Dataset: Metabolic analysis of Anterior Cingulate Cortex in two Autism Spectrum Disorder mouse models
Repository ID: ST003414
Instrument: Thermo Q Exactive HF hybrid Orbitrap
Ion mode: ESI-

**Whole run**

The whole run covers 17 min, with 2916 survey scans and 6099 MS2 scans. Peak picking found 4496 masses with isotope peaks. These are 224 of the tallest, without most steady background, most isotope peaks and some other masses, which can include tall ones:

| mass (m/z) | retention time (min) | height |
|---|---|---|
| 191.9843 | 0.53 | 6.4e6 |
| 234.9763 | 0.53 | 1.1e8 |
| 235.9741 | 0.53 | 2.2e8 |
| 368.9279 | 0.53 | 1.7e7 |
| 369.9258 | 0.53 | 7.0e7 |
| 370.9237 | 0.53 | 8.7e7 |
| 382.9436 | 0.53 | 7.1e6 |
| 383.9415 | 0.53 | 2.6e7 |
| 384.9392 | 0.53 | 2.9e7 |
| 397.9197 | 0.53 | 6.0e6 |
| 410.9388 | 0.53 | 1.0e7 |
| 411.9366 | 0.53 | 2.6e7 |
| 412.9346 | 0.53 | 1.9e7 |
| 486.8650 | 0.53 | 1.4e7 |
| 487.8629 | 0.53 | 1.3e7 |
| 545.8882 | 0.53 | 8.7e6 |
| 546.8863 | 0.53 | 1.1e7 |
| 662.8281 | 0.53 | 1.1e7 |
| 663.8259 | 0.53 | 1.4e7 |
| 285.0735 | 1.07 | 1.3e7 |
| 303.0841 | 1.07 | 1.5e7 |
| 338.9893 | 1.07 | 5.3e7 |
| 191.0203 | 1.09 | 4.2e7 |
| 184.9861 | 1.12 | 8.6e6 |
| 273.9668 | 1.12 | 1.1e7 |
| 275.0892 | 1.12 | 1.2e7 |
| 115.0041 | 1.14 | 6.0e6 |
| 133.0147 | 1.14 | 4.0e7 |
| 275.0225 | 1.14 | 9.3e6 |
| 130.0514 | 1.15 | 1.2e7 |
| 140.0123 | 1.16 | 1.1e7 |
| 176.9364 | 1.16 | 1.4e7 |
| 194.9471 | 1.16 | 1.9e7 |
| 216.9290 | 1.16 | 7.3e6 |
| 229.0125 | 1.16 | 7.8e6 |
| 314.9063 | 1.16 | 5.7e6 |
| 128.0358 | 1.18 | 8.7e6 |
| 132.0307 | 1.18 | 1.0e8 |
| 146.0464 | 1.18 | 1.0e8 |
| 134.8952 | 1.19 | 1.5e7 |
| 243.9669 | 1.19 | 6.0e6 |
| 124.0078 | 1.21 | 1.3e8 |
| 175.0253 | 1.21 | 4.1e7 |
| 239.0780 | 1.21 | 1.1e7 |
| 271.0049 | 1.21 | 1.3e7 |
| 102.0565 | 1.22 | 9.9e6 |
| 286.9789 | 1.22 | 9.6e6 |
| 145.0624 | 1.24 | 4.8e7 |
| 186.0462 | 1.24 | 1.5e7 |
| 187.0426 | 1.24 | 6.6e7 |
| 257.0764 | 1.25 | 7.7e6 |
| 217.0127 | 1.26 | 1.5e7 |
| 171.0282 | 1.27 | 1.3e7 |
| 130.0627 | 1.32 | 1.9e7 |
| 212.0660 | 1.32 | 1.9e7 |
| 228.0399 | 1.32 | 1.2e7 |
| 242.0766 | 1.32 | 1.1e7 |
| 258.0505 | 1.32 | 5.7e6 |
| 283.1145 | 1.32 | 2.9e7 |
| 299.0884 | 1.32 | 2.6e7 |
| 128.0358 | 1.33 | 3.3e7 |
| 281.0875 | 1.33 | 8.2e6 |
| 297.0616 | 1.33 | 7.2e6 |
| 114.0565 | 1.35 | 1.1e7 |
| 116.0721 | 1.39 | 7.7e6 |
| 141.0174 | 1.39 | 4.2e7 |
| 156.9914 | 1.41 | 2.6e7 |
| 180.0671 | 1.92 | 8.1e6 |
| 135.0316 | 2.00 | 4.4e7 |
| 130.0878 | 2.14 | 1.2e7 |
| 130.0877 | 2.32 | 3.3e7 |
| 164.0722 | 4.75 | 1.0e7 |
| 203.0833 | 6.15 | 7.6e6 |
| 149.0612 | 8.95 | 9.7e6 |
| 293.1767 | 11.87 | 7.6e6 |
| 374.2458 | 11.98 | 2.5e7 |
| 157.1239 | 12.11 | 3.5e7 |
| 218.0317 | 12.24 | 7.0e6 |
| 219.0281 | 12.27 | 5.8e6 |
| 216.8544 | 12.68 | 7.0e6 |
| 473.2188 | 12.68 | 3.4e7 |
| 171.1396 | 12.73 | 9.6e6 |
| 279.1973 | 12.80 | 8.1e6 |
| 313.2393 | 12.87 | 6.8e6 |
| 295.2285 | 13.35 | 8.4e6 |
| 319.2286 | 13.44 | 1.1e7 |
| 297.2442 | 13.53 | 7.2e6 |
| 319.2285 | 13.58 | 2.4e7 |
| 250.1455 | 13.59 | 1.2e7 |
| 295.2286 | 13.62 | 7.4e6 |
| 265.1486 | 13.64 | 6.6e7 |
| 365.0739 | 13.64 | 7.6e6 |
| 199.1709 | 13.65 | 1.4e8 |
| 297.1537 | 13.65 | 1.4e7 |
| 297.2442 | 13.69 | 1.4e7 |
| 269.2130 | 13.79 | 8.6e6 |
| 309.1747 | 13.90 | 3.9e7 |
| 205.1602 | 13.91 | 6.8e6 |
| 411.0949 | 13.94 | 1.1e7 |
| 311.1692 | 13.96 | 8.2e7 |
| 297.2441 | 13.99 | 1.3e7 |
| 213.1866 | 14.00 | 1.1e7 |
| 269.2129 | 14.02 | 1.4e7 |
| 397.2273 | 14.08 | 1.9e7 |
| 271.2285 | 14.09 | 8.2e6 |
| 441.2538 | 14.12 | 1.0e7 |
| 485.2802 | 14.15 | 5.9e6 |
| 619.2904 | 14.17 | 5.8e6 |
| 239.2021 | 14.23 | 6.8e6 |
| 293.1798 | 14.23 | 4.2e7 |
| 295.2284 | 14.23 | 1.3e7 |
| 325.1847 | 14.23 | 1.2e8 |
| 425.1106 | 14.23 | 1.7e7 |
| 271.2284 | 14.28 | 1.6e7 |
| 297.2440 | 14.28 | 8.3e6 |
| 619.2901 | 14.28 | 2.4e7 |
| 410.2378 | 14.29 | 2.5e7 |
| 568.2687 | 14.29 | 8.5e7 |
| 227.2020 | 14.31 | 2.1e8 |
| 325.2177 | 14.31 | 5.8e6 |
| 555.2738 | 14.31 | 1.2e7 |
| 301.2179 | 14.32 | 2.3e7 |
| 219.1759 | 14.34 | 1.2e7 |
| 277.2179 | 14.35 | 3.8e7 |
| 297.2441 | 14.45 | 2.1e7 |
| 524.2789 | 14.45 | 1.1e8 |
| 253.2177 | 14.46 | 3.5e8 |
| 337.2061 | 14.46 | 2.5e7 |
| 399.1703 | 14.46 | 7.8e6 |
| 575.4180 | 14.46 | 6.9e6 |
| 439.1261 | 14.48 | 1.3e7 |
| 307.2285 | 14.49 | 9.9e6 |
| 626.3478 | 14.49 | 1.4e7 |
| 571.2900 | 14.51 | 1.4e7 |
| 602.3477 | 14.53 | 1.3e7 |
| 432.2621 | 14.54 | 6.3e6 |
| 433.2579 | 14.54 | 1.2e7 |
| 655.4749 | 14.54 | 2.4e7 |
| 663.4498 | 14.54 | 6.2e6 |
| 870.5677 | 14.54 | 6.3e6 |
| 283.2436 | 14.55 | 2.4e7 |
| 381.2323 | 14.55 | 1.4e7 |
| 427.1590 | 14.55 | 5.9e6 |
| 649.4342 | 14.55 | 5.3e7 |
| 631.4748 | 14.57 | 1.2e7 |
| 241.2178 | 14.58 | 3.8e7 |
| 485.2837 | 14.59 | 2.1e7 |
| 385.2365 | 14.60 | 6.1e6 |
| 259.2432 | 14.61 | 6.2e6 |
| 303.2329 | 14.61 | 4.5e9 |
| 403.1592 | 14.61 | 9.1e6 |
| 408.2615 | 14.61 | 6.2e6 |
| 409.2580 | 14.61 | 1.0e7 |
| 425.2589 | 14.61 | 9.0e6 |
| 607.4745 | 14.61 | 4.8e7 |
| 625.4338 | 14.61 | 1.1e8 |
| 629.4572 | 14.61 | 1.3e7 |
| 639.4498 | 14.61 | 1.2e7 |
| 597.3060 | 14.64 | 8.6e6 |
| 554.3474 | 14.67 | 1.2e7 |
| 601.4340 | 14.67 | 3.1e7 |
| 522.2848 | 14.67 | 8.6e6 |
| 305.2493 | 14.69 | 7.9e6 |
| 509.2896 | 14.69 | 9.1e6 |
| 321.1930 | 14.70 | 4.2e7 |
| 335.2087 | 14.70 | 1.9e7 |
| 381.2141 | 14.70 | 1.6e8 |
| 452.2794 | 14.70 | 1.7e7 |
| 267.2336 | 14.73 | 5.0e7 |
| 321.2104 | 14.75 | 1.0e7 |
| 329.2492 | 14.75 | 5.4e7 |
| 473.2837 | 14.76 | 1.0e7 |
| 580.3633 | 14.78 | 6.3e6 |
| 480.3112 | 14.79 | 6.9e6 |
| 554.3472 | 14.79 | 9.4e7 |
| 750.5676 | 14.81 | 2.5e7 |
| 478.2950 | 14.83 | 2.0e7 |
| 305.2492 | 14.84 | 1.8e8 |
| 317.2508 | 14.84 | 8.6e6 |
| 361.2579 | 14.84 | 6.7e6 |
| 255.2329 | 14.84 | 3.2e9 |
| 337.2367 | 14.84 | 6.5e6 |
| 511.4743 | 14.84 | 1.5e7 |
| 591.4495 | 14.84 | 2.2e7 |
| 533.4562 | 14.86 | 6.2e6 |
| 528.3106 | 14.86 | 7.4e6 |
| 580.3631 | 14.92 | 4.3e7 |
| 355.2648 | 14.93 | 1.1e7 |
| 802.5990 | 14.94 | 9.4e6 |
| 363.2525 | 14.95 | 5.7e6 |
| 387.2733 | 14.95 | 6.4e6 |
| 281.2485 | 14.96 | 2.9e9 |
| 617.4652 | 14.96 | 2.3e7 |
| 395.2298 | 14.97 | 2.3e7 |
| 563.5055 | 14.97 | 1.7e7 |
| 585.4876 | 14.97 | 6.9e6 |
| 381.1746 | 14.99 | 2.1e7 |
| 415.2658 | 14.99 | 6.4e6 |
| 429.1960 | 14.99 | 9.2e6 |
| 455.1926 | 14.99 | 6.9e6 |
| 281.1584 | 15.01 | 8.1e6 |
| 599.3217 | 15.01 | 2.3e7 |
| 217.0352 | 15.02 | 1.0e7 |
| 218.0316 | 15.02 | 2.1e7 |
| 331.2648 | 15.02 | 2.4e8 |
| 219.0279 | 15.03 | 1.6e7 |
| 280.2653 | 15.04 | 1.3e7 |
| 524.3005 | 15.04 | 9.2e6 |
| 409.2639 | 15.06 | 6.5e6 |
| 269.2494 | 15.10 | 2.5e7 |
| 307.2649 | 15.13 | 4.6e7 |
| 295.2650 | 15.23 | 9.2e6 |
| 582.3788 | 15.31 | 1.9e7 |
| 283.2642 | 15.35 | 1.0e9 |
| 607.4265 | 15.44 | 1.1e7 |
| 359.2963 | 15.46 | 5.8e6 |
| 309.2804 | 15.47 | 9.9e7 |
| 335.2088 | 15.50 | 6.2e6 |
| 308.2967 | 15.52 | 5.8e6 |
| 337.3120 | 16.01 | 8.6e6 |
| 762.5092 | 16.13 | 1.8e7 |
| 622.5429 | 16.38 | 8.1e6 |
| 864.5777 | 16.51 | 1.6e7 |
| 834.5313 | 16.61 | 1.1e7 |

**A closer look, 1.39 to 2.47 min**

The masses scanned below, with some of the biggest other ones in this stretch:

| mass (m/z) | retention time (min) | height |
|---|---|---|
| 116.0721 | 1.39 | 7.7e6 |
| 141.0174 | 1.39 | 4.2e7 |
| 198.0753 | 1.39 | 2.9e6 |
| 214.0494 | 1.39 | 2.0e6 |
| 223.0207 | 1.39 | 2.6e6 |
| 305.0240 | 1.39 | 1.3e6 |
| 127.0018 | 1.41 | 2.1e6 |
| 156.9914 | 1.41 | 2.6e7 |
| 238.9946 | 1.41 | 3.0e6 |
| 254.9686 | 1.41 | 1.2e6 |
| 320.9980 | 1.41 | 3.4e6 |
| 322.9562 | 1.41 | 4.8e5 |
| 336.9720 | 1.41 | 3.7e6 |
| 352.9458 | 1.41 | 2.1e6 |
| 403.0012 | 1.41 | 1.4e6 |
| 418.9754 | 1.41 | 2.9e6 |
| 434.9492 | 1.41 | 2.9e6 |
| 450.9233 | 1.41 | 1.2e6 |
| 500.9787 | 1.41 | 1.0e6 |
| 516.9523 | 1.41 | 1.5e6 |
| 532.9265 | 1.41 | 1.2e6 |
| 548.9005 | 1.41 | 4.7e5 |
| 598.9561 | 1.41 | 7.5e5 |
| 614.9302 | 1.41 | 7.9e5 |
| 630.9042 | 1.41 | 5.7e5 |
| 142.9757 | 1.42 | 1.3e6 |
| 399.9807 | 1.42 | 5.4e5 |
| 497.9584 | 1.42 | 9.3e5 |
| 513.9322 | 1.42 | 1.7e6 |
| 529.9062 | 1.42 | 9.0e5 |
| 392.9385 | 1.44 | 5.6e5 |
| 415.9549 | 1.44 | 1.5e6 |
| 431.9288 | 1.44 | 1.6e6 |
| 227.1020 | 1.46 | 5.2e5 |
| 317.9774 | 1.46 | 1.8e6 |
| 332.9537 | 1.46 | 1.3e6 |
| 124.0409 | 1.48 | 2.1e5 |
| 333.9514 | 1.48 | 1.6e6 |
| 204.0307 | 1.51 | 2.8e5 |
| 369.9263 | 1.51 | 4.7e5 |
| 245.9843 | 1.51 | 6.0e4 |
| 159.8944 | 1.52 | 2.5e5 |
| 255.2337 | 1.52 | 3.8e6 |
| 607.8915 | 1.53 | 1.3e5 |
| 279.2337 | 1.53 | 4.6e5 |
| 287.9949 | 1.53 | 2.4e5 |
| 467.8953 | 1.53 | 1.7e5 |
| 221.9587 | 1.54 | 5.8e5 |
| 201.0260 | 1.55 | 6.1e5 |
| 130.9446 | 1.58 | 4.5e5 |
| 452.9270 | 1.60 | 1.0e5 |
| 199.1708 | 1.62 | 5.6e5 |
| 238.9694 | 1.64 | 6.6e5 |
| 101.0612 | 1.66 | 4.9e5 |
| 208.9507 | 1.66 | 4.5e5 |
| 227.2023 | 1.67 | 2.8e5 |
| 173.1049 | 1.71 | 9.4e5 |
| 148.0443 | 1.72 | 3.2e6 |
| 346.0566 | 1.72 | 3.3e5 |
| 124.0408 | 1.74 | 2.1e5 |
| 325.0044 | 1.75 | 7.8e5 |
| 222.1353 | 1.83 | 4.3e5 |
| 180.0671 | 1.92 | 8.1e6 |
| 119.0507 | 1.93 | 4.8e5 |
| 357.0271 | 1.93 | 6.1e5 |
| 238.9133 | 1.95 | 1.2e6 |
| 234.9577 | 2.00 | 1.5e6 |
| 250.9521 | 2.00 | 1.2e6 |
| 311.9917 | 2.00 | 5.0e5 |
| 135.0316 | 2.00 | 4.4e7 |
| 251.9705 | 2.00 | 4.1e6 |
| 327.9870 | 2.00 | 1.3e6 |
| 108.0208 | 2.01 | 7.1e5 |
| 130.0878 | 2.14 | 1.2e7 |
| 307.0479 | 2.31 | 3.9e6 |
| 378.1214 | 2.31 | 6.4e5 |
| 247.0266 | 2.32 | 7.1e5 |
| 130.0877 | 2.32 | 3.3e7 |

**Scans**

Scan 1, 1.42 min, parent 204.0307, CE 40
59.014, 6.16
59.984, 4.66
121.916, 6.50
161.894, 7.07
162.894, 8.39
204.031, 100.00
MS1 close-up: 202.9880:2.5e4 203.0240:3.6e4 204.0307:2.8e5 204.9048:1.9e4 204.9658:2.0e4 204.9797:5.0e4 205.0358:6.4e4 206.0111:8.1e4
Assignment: Likely inorganic or metal-containing ion.

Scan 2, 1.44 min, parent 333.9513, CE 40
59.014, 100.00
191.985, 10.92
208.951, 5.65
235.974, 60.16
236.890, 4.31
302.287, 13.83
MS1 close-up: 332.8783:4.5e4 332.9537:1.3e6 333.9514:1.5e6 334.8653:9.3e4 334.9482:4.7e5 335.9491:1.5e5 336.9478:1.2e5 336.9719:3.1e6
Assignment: Reads as salt cluster ion (C6H11NO8PK2-).

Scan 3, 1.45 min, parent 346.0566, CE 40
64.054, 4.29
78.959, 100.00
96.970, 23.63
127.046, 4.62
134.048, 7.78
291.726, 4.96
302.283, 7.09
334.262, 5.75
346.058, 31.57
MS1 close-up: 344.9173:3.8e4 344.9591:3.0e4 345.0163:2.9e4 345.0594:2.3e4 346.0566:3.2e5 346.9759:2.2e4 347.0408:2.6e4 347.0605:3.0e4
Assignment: Likely adenosine 5'-monophosphate, Nc1ncnc2c1ncn2C1OC(COP(=O)(O)O)C(O)C1O (C10H14N5O7P, [M-H]-). Class: Purine nucleotides.
Peak formulas, by exact mass:
- m/z 78.959 O3P- metaphosphate
- m/z 96.970 H2O4P- dihydrogen phosphate
- m/z 346.058 precursor
Candidates for C10H14N5O7P [M-H]-, with the chance of each:
- adenosine 5'-monophosphate, Nc1ncnc2c1ncn2C1OC(COP(=O)(O)O)C(O)C1O (0.84)
- not listed (0.16)

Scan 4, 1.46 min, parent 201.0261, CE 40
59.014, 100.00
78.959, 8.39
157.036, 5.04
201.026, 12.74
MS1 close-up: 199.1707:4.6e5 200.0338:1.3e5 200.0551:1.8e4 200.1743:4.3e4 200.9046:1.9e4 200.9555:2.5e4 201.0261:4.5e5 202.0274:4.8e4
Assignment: Formula candidates: C5H13O4S2-, score 0.17.

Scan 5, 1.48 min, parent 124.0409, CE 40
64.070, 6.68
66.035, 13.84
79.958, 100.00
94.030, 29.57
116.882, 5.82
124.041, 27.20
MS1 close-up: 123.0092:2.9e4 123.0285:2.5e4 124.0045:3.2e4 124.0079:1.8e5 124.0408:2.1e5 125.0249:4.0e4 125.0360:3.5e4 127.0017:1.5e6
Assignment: Composition C6H6NO2-; not identified further. A better scan would help confirm this. The spectrum may be mixed.

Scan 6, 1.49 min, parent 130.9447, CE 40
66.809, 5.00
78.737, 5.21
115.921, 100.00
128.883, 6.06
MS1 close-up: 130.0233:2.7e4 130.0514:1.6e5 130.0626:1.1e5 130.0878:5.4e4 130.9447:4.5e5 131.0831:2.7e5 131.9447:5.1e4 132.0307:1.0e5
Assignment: Likely inorganic or metal-containing ion. A better scan would help confirm this.

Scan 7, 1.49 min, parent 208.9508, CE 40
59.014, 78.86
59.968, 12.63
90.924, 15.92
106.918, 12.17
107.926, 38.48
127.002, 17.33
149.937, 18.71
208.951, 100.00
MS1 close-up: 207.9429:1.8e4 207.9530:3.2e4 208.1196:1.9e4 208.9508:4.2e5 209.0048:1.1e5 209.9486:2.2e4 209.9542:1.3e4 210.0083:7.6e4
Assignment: Likely inorganic or metal-containing ion.

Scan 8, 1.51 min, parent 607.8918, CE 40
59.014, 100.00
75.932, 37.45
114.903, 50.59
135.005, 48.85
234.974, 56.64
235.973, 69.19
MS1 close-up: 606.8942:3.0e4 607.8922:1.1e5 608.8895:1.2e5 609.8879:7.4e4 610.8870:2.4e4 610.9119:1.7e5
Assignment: Likely inorganic or metal-containing ion.

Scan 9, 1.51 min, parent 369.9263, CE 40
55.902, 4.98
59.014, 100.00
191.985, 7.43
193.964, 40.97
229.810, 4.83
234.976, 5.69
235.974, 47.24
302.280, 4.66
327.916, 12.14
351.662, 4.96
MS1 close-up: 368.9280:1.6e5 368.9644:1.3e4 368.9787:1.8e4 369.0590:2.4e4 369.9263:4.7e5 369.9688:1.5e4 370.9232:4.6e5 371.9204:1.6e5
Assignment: Likely inorganic or metal-containing ion.

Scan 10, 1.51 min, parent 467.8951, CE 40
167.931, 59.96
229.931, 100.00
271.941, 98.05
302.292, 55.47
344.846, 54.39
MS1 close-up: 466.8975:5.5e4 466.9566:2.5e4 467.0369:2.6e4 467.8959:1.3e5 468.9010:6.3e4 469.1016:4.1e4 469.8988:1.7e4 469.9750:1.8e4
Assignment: Likely inorganic or metal-containing ion.

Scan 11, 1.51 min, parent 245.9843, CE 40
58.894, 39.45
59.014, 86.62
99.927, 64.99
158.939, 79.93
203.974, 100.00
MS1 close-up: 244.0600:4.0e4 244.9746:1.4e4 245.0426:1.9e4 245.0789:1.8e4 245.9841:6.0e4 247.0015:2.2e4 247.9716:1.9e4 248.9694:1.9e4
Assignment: Likely inorganic or metal-containing ion.

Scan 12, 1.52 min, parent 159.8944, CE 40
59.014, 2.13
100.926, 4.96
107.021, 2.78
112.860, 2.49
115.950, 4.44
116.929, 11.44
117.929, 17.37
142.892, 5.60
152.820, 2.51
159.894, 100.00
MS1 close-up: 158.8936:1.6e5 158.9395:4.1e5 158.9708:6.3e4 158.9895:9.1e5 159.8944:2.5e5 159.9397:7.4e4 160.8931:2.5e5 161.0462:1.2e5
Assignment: Likely inorganic or metal-containing ion.

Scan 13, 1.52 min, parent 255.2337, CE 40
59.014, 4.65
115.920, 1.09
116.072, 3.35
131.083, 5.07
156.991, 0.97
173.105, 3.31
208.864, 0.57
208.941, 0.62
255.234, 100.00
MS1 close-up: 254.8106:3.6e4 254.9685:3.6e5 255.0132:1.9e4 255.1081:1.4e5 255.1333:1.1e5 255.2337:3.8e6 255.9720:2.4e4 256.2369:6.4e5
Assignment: Ion C16H31O2-, likely [M-H]- of C16H32O2; structure open.

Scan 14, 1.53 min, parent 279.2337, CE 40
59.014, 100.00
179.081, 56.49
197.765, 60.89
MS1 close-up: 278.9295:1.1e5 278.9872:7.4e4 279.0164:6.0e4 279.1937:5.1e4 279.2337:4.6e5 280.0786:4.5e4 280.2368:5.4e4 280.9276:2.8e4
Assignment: Best ion formula, uncertain: C18H31O2-. Much of the strong signal is not assigned to this ion.

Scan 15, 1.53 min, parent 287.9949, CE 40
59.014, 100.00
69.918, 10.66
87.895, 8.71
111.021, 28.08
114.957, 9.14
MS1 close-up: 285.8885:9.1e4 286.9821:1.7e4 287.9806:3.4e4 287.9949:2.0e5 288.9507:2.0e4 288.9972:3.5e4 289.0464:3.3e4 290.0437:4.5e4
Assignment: Formula candidates: C8H8N3O5P2-, score 0.09.

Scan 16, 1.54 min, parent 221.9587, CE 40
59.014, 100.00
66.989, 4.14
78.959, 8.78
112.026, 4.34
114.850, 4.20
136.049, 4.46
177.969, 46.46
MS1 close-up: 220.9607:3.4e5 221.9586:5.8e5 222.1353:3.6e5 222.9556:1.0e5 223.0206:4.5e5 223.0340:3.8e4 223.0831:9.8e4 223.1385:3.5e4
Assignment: Losses from the precursor: CO2 to 177.969.

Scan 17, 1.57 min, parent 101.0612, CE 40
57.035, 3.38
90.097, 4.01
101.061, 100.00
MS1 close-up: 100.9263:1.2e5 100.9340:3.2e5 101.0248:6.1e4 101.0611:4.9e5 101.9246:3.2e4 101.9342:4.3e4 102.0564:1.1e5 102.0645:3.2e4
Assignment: Composition C5H9O2-; not identified further. A better scan would help confirm this. The spectrum may be mixed.

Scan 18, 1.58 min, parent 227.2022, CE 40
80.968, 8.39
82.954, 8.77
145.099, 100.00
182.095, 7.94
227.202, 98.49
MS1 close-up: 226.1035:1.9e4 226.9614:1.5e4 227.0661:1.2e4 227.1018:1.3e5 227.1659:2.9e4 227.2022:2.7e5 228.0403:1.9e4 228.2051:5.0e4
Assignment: Composition C14H27O2-; not identified further. Much of the strong signal is not assigned to this ion.

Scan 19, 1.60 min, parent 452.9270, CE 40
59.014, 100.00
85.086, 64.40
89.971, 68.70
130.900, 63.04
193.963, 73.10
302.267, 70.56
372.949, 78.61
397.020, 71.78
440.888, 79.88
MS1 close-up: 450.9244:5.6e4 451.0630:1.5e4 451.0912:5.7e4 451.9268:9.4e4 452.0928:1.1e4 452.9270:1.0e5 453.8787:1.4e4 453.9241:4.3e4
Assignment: Best ion formula, uncertain: C20H9Cl4O4-. A better scan would help confirm this. Much of the strong signal is not assigned to this ion.

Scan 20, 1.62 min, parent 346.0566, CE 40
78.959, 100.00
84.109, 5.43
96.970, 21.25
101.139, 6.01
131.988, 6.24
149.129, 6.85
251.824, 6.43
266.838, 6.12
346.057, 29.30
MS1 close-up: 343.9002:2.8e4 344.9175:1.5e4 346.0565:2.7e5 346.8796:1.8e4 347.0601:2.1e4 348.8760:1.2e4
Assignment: Ion C10H13N5O7P-, likely [M-H]- of C10H14N5O7P; structure open.
Peak formulas, by exact mass:
- m/z 78.959 O3P-
- m/z 96.970 H2O4P-
- m/z 346.057 precursor

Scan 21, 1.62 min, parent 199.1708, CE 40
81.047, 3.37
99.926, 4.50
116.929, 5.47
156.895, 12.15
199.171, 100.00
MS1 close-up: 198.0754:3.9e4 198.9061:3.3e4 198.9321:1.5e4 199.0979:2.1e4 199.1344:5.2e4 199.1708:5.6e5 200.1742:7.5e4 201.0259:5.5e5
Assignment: Best ion formula, uncertain: C12H23O2-.

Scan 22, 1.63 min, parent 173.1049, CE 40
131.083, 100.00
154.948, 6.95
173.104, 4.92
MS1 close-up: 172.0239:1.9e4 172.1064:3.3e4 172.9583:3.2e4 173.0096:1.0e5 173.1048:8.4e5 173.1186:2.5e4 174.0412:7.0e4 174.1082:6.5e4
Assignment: Composition C6H13N4O2-; not identified further. Class: Carboxylic acids and derivatives.
Peak formulas, by exact mass:
- m/z 131.083 C5H11N2O2- (loss of CH2N2)
- m/z 173.104 precursor

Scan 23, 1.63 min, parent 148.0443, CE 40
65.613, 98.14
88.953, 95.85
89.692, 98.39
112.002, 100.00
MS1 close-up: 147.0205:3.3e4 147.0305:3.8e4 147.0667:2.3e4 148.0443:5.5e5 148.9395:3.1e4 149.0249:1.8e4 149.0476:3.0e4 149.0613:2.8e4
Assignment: Best ion formula, uncertain: C5H10NO2S-. A better scan would help confirm this. Much of the strong signal is not assigned to this ion.

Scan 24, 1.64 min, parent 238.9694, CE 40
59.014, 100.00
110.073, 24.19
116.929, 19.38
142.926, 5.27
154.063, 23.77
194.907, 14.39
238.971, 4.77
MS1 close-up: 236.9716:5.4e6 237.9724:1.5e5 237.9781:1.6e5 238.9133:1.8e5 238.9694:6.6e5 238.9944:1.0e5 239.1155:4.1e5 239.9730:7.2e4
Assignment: Formula candidates: C6H7O6S2-, score 0.41. The spectrum may be mixed.

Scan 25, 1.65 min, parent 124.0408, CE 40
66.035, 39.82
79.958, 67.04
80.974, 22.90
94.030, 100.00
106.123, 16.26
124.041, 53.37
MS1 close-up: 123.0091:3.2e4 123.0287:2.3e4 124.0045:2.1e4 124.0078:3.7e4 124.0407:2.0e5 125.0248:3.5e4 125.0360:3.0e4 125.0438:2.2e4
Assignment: Composition C6H6NO2-; not identified further. Class: Organooxygen compounds.
Peak formulas, by exact mass:
- m/z 66.035 C4H4N- (loss of C2H2O2)
- m/z 94.030 C5H4NO- (loss of CH2O)
- m/z 124.041 precursor

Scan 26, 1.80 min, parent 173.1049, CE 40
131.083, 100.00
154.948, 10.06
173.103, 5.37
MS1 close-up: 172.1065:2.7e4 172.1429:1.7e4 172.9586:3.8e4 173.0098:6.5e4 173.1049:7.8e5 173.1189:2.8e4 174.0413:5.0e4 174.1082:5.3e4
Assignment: Ion C6H13N4O2-, likely [M-H]- of C6H14N4O2; structure open. Class: Carboxylic acids and derivatives.
Peak formulas, by exact mass:
- m/z 131.083 C5H11N2O2- (loss of CH2N2)
- m/z 173.103 precursor
Candidates for C6H14N4O2 [M-H]-, with the chance of each:
- Arginine, NC(N)=NCCCC(N)C(=O)O (0.44)
- 3-amino-5-(diaminomethylideneamino)pentanoic acid, N=C(N)NCCC(N)CC(=O)O (0.04)
- 2-amino-4-[carbamimidoyl(methyl)amino]butanoic acid, CN(CCC(N)C(=O)O)C(=N)N (0.03)
- not listed (0.49)

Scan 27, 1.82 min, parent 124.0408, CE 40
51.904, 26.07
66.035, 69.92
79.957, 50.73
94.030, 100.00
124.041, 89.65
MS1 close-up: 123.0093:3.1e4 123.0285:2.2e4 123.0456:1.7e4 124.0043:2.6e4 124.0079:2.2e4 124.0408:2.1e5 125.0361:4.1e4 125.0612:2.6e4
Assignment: Composition C6H6NO2-; not identified further. Class: Organooxygen compounds.
Peak formulas, by exact mass:
- m/z 66.035 C4H4N- (loss of C2H2O2)
- m/z 94.030 C5H4NO- (loss of CH2O)
- m/z 124.041 precursor

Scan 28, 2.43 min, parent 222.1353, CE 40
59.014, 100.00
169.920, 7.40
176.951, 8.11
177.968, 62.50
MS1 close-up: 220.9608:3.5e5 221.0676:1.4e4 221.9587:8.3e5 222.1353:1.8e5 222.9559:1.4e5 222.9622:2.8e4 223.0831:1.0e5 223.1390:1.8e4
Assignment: Best ion formula, uncertain: C9H20NO5-. The spectrum may be mixed.
Peak formulas, by exact mass:
- m/z 59.014 C2H3O2-

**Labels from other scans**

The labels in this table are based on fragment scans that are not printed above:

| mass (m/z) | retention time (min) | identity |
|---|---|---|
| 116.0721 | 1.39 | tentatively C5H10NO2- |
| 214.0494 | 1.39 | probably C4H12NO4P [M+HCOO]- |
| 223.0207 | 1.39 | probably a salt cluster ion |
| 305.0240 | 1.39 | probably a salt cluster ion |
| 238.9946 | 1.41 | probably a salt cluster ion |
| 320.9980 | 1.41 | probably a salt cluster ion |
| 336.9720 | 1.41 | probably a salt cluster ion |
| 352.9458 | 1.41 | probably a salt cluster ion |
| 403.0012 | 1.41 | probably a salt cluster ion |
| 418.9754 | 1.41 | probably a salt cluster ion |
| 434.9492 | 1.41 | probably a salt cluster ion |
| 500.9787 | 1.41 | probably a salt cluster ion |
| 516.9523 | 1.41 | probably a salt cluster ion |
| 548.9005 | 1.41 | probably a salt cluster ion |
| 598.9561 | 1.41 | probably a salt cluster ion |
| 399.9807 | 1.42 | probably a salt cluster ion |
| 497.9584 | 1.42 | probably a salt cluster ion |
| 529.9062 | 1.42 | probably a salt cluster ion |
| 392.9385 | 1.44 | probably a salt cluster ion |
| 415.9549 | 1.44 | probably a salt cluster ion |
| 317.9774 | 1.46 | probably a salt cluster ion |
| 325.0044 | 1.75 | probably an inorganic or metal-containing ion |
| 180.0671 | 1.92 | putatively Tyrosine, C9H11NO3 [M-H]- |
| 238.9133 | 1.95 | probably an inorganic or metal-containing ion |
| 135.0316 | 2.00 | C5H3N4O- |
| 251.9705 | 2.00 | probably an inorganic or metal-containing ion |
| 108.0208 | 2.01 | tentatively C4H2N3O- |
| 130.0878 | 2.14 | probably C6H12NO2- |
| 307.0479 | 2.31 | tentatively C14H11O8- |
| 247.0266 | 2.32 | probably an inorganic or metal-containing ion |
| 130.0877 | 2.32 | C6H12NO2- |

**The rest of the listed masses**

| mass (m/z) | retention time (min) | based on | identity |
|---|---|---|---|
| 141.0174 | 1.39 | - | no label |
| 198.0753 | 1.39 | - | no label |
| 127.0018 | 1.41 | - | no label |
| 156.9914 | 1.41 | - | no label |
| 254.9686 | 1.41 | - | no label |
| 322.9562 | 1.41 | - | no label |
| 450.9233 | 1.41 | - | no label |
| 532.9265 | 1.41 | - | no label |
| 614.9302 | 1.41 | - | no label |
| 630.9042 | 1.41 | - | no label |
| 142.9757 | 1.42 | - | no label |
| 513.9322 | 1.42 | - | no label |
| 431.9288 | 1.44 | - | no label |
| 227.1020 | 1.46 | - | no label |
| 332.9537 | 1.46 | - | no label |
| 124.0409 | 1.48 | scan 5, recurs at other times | probably C6H6NO2- (the spectrum may be mixed) (perhaps background, or a peak's tail) |
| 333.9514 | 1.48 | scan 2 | probably a salt cluster ion |
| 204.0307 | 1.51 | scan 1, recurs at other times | probably an inorganic or metal-containing ion (perhaps background, or a peak's tail) |
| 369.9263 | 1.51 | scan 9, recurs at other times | probably an inorganic or metal-containing ion (perhaps background, or a peak's tail) |
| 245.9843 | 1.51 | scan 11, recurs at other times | probably an inorganic or metal-containing ion (perhaps background, or a peak's tail) |
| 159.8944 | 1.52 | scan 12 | probably an inorganic or metal-containing ion |
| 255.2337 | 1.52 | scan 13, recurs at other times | probably C16H32O2 [M-H]- (perhaps background, or a peak's tail) |
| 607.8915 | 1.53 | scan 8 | probably an inorganic or metal-containing ion |
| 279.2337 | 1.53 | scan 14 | tentatively C18H31O2- (the spectrum may be mixed) |
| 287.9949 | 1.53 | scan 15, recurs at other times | no label (perhaps background, or a peak's tail) |
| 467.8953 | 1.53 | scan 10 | probably an inorganic or metal-containing ion |
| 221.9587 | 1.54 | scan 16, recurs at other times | no label (perhaps background, or a peak's tail) |
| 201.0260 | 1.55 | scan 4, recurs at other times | no label (perhaps background, or a peak's tail) |
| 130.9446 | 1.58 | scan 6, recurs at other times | probably an inorganic or metal-containing ion (perhaps background, or a peak's tail) |
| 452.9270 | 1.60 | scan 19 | tentatively C20H9Cl4O4- (the spectrum may be mixed) |
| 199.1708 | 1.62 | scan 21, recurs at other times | tentatively C12H23O2- (perhaps background, or a peak's tail) |
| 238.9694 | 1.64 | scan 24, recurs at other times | no label (perhaps background, or a peak's tail) |
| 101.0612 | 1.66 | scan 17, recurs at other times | probably C5H9O2- (the spectrum may be mixed) (perhaps background, or a peak's tail) |
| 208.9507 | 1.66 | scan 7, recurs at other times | probably an inorganic or metal-containing ion (perhaps background, or a peak's tail) |
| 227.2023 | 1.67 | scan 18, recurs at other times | probably C14H27O2- (the spectrum may be mixed) (perhaps background, or a peak's tail) |
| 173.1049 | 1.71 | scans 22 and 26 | probably C6H14N4O2 [M-H]- |
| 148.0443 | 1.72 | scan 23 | tentatively C5H10NO2S- (the spectrum may be mixed) |
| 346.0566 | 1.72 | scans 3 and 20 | likely adenosine 5'-monophosphate, C10H14N5O7P [M-H]- |
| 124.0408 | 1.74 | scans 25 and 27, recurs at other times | C6H6NO2- (perhaps background, or a peak's tail) |
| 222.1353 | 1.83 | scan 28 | tentatively C9H20NO5- (the spectrum may be mixed) |
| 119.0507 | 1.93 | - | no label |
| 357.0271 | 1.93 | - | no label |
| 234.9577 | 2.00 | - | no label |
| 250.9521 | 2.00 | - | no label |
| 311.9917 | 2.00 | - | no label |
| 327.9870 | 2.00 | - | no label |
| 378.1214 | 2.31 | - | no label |